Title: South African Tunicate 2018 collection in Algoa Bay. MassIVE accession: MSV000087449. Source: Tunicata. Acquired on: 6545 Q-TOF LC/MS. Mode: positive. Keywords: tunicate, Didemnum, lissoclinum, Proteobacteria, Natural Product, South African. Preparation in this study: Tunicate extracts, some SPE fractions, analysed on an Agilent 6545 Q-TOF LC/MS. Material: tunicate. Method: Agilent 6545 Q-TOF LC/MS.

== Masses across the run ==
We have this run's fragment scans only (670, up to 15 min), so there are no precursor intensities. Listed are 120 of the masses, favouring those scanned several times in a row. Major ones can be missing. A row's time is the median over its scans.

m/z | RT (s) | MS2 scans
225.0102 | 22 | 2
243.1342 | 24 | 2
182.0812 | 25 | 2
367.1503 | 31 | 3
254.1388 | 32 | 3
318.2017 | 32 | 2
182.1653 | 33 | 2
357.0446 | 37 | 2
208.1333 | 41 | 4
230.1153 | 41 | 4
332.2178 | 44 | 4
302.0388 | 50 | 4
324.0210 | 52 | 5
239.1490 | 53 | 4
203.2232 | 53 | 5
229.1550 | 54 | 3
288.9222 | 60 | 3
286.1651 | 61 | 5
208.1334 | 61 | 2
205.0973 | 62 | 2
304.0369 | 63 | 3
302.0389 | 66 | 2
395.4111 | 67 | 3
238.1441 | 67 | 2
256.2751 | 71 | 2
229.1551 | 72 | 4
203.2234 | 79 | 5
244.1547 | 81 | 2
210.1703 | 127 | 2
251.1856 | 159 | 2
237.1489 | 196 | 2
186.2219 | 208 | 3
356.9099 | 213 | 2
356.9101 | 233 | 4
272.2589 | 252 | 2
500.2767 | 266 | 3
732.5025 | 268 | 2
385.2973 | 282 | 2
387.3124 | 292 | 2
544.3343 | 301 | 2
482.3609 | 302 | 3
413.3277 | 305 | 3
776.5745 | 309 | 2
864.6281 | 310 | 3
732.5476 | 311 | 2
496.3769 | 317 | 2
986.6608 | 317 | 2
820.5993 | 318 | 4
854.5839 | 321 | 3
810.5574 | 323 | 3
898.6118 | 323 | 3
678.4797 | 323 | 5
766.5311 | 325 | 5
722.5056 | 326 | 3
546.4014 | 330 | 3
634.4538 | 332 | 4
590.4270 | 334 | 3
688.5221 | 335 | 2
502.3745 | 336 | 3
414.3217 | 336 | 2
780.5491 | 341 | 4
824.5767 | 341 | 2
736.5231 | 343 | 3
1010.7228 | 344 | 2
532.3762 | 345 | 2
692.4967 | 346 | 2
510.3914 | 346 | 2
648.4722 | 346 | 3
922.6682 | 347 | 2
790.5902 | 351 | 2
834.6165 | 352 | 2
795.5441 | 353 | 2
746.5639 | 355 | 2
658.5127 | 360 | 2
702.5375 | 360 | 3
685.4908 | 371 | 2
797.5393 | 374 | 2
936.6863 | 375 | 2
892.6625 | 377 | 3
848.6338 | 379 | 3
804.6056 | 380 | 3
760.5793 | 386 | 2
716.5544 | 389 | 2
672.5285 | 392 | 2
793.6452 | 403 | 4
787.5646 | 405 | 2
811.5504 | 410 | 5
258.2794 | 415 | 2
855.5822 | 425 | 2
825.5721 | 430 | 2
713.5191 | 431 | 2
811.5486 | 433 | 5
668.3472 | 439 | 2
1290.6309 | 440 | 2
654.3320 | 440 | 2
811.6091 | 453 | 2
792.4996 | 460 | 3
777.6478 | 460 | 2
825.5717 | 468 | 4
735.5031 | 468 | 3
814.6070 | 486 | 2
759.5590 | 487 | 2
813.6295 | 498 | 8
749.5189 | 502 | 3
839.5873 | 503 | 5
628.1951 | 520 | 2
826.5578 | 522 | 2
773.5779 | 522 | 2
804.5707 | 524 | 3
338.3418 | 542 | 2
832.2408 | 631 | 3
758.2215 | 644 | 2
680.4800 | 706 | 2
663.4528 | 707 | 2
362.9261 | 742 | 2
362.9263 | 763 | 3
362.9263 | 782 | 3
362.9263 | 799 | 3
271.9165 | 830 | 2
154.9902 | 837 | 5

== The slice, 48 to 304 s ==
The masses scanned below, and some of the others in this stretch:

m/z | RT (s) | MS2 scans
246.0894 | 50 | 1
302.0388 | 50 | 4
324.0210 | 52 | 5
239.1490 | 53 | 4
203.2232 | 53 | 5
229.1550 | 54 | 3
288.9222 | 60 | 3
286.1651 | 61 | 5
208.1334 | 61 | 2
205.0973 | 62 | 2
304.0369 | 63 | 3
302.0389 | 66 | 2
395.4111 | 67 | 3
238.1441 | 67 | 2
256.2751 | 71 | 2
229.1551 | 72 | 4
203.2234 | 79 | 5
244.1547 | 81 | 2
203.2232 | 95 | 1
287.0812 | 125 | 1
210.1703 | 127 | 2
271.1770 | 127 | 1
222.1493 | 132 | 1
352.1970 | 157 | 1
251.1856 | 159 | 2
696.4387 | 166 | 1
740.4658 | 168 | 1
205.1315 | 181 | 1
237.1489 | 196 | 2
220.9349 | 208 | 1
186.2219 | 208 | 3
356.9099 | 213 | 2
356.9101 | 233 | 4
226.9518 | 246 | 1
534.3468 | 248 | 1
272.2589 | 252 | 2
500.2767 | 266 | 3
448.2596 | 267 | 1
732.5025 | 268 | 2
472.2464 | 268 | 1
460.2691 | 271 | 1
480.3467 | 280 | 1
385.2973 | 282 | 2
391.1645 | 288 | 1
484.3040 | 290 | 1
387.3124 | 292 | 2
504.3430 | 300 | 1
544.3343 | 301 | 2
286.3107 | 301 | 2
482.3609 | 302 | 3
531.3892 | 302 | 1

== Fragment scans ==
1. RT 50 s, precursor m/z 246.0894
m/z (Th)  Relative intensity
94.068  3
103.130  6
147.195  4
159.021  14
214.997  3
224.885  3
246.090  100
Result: Composition C12H17KNO2+; not identified further. This ion alone may not settle the call.

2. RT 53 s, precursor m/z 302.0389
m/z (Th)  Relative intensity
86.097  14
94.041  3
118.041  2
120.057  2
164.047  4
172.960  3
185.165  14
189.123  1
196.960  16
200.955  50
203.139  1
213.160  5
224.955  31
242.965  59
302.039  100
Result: Best ion formula, uncertain: C12H17BrNO3+.
Peak assignments: 302.039 = precursor | 242.965 = C9H8BrO3+ (loss of C3H9N) | 224.955 = C9H6BrO2+ | 200.955 = C7H6BrO2+ | 196.960 = C8H6BrO+ | 172.960 = C6H6BrO+ | 86.097 = C5H12N+

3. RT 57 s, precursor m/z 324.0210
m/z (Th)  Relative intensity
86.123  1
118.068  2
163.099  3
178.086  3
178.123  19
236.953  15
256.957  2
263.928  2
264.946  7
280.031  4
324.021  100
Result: Ion C12H16BrNNaO3+, likely [M+Na]+ of C12H16BrNO3; structure open.
Peak assignments: 324.021 = precursor | 280.031 = C11H16BrNNaO+ (loss of CO2) | 264.946 = C9H7BrNaO3+ (loss of C3H9N) | 236.953 = C8H7BrNaO2+ (loss of C4H9NO) | 178.123 = C11H16NO+ | 178.086 = C10H12NO2+ | 163.099 = C10H13NO+•

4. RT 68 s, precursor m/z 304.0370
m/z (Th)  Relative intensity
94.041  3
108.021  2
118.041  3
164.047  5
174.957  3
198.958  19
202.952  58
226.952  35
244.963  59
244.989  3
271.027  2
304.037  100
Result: Reads as inorganic or metal-containing ion.

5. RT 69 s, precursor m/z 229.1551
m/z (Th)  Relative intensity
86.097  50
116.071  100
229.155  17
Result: Ion C11H21N2O3+, likely [M+H]+ of C11H20N2O3; structure open.
Candidates for C11H20N2O3 [M+H]+, with the chance of each: H-Ile-Pro-OH, CCC(C)C(N)C(=O)N1CCCC1C(=O)O, p=29% | Leucylproline, CC(C)CC(N)C(=O)N1CCCC1C(=O)O, p=17% | other, p=54%
Peak assignments: 229.155 = precursor | 116.071 = C5H10NO2+ | 86.097 = C5H12N+

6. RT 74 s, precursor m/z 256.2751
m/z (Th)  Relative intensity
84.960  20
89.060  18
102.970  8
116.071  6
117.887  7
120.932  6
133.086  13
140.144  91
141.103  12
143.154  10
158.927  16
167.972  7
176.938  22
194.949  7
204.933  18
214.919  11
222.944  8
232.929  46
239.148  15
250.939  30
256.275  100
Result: Low-mass fragments fit 143.154 C8H19N2+, 140.144 C9H18N+.

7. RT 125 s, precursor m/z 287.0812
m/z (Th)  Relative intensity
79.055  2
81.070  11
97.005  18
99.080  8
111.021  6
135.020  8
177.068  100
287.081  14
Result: Likely CCC1(COP(C)(=O)OC)COP(C)(=O)OC1 (C9H20O6P2, [M+H]+). Class: Organooxygen compounds.
Candidates for C9H20O6P2 [M+H]+, with the chance of each: CCC1(COP(C)(=O)OC)COP(C)(=O)OC1, p=78% | other, p=22%
Peak assignments: 287.081 = precursor | 177.068 = C7H14O3P+ (piece *CC1(CC)COP(C)(=O)OC1) | 135.020 = C4H8O3P+ | 111.021 = C2H8O3P+ | 99.080 = C6H11O+ | 97.005 = CH6O3P+ | 81.070 = C6H9+

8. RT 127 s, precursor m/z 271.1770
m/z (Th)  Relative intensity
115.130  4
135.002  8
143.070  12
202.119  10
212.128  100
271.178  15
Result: Candidate ion formulas, none certain: C12H23N4O3+, score 0.48.

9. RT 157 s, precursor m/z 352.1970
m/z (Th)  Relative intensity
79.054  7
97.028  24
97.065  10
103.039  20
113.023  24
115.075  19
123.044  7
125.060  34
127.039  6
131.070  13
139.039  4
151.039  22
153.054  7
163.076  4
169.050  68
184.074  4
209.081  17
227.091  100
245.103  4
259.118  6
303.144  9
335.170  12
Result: Ion C15H30NO8+, likely [M+NH4]+ of C15H26O8; structure open.
Peak assignments: 335.170 = C15H27O8+ (loss of NH3) | 303.144 = C14H23O7+ | 259.118 = C12H19O6+ | 169.050 = C8H9O4+ | 153.054 = C8H9O3+ | 151.039 = C8H7O3+ | 131.070 = C6H11O3+ | 127.039 = C6H7O3+ | 125.060 = C7H9O2+ | 123.044 = C7H7O2+ | 115.075 = C6H11O2+ | 113.023 = C5H5O3+ | 103.039 = C4H7O3+ | 97.065 = C6H9O+ | 97.028 = C5H5O2+ | 79.054 = C6H7+

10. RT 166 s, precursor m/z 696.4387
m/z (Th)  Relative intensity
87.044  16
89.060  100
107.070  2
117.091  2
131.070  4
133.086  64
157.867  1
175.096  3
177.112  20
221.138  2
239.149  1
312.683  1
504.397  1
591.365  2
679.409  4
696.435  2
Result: Likely HO-PEG15-OH, OCCOCCOCCOCCOCCOCCOCCOCCOCCOCCOCCOCCOCCOCCOCCO (C30H62O16, [M+NH4]+). Class: Organooxygen compounds.
Candidates for C30H62O16 [M+NH4]+, with the chance of each: HO-PEG15-OH, OCCOCCOCCOCCOCCOCCOCCOCCOCCOCCOCCOCCOCCOCCOCCO, p=89% | other, p=11%
Peak assignments: 696.435 = precursor | 679.409 = C30H63O16+ (loss of NH3) | 177.112 = C8H17O4+ (piece *CCOCCOCCOCCO) | 133.086 = C6H13O3+ (piece *CCOCCOCCO) | 131.070 = C6H11O3+ | 89.060 = C4H9O2+ (piece *CCOCCO) | 87.044 = C4H7O2+

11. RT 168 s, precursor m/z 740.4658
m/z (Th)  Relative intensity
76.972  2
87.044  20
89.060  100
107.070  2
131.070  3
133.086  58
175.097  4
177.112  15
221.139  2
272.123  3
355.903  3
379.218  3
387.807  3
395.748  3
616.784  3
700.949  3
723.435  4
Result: Likely HO-PEG16-OH, OCCOCCOCCOCCOCCOCCOCCOCCOCCOCCOCCOCCOCCOCCOCCOCCO (C32H66O17, [M+NH4]+). Class: Organooxygen compounds.
Candidates for C32H66O17 [M+NH4]+, with the chance of each: HO-PEG16-OH, OCCOCCOCCOCCOCCOCCOCCOCCOCCOCCOCCOCCOCCOCCOCCOCCO, p=83% | other, p=17%
Peak assignments: 177.112 = C8H17O4+ (piece *CCOCCOCCOCCO) | 175.097 = C8H15O4+ | 133.086 = C6H13O3+ (piece *CCOCCOCCO) | 89.060 = C4H9O2+ (piece *CCOCCO) | 87.044 = C4H7O2+

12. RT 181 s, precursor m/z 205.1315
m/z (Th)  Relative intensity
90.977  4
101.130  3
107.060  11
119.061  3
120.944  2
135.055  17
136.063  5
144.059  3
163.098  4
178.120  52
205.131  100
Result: Ion C10H18N2NaO+, likely [M+Na]+ of C10H18N2O; structure open. This ion alone may not settle the call.
Peak assignments: 205.131 = precursor | 178.120 = C9H17NNaO+ (loss of HCN) | 107.060 = C6H7N2+

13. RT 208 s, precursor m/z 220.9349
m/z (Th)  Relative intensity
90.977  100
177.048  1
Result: Reads as inorganic or metal-containing ion. A better scan would help confirm this.

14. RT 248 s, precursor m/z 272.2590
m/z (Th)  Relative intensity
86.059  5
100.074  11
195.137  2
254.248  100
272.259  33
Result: Ion C16H34NO2+, likely [M+H]+ of C16H33NO2; structure open.
Candidates for C16H33NO2 [M+H]+, with the chance of each: CCCCCCCCCCCCN1CCOC(O)C1 (in silico), p=11% | other, p=89%
Peak assignments: 272.259 = precursor | 254.248 = C16H32NO+ (loss of H2O)

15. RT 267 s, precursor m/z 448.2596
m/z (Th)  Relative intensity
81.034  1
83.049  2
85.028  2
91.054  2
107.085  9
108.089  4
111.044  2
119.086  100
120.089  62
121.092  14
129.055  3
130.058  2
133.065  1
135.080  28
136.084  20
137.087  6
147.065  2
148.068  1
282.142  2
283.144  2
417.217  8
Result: Candidate ion formulas, none certain: C27H34N3O3+, score 0.52. The first would be C27H33N3O3 as [M+H]+. If C27H34N3O3+: assigned ions: 417.217 C26H29N2O3+, 135.080 C9H11O+, 119.086 C9H11+, 107.085 C8H11+.

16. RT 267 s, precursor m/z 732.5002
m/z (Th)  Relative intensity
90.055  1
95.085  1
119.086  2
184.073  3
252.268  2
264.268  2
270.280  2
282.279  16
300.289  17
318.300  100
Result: Candidate ion formulas, none certain: C49H66NO4+, score 0.30.

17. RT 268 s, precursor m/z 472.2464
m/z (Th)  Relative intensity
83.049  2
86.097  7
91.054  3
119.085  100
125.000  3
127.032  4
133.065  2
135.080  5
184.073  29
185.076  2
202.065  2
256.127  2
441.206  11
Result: Low-mass fragments fit 119.085 C9H11+, 86.097 C5H12N+.

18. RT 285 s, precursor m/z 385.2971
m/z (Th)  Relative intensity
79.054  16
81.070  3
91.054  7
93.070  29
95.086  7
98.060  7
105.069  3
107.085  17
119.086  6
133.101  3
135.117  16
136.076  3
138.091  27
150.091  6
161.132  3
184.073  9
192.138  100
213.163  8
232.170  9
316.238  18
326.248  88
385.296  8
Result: Best ion formula, uncertain: C23H37N4O+.
Peak assignments: 385.296 = precursor | 326.248 = C22H32NO+ (loss of CH5N3) | 316.238 = C19H30N3O+ (loss of C4H7N) | 232.170 = C15H22NO+ | 213.163 = C16H21+ | 192.138 = C12H18NO+ | 150.091 = C9H12NO+ | 138.091 = C8H12NO+ | 135.117 = C10H15+ | 119.086 = C9H11+ | 107.085 = C8H11+ | 98.060 = C5H8NO+ | 95.086 = C7H11+ | 93.070 = C7H9+ | 91.054 = C7H7+ | 79.054 = C6H7+

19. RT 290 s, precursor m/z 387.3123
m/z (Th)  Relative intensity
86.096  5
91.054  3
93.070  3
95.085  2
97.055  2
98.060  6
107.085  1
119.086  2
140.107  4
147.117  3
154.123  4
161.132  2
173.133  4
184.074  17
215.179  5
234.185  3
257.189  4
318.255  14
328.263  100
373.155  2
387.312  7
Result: Best ion formula, uncertain: C23H39N4O+.
Peak assignments: 387.312 = precursor | 328.263 = C22H34NO+ (loss of CH5N3) | 318.255 = C19H32N3O+ (loss of C4H7N) | 215.179 = C16H23+ | 140.107 = C8H14NO+ | 98.060 = C5H8NO+ | 86.096 = C5H12N+

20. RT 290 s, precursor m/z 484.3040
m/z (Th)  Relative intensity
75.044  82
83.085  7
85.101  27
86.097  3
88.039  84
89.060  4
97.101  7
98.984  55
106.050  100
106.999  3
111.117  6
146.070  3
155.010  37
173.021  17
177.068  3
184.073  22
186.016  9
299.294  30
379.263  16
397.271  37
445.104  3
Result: Tentatively the lipid LPS O-16:0 (C22H46NO8P, [M+H]+).
Peak assignments: 397.271 = C19H42O6P+ (loss of C3H5NO2) | 379.263 = C19H40O5P+ | 299.294 = C19H39O2+ | 186.016 = C3H9NO6P+ | 184.073 = C5H15NO4P+ | 173.021 = C3H10O6P+ | 155.010 = C3H8O5P+ | 111.117 = C8H15+ | 106.050 = C3H8NO3+ | 98.984 = H4O4P+ | 97.101 = C7H13+ | 88.039 = C3H6NO2+ | 85.101 = C6H13+ | 83.085 = C6H11+ | 75.044 = C3H7O2+

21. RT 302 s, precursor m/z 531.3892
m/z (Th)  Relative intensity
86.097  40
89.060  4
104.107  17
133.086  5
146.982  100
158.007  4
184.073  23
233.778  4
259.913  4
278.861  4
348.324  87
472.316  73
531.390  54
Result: Ion C26H57N2NaO5P+, likely [M+Na]+ of C26H57N2O5P; structure open.
Peak assignments: 531.390 = precursor | 472.316 = C23H48NNaO5P+ (loss of C3H9N) | 348.324 = C21H43NNaO+ | 146.982 = C2H5NaO4P+ | 104.107 = C5H14NO+ | 86.097 = C5H12N+

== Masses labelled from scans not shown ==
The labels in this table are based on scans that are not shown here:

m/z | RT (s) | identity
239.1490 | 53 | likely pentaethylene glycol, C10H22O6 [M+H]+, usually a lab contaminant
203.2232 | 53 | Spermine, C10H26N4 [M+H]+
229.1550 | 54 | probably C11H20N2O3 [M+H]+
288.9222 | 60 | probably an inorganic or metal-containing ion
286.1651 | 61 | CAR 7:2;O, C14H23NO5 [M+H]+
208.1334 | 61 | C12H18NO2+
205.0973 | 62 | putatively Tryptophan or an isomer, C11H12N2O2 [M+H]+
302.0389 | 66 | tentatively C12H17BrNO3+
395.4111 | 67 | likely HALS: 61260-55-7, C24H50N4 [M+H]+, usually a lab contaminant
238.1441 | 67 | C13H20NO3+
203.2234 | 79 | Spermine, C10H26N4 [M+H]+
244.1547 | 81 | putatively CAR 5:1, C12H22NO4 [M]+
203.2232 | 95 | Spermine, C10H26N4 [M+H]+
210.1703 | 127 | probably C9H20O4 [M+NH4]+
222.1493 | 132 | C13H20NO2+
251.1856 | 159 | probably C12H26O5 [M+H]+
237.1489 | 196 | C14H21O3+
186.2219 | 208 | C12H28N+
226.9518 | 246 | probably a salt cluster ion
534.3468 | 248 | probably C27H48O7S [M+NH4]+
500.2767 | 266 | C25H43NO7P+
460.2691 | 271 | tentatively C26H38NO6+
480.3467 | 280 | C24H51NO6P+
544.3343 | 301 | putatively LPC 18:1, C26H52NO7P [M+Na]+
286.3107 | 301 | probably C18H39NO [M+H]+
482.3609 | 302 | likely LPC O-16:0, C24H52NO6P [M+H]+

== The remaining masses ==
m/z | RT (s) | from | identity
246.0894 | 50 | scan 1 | probably C12H17KNO2+
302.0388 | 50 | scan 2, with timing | probably [M+H]+ of the molecule that gives 324.0210 (C12H16BrNO3)
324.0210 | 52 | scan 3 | probably C12H16BrNO3 [M+Na]+
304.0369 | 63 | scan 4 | probably an inorganic or metal-containing ion
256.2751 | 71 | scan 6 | no label
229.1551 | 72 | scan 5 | probably C11H20N2O3 [M+H]+
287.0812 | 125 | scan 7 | likely CCC1(COP(C)(=O)OC)COP(C)(=O)OC1, C9H20O6P2 [M+H]+, usually a lab contaminant
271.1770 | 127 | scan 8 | no label
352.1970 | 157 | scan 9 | probably C15H26O8 [M+NH4]+
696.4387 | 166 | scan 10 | likely HO-PEG15-OH, C30H62O16 [M+NH4]+, usually a lab contaminant
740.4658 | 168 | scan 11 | likely HO-PEG16-OH, C32H66O17 [M+NH4]+, usually a lab contaminant
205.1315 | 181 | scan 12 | probably C10H18N2O [M+Na]+
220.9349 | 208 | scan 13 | probably an inorganic or metal-containing ion
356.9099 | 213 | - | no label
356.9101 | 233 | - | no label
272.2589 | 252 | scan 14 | probably C16H33NO2 [M+H]+
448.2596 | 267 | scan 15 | no label
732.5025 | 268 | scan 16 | no label
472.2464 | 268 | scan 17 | no label
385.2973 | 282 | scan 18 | tentatively C23H37N4O+
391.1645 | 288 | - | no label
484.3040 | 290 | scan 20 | tentatively LPS O-16:0, C22H46NO8P [M+H]+
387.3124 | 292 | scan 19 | tentatively C23H39N4O+
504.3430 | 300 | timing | probably [M+Na]+ of the molecule that gives 482.3609 (likely LPC O-16:0)
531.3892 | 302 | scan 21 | probably C26H57N2O5P [M+Na]+

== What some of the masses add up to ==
- At 52 s, 2 masses probably come from one molecule, C12H16BrNO3: 324.0210 [M+Na]+ and 302.0388 [M+H]+.
- At 302 s, 2 masses probably come from one molecule, likely LPC O-16:0 (C24H52NO6P): 482.3609 [M+H]+ and 504.3430 [M+Na]+.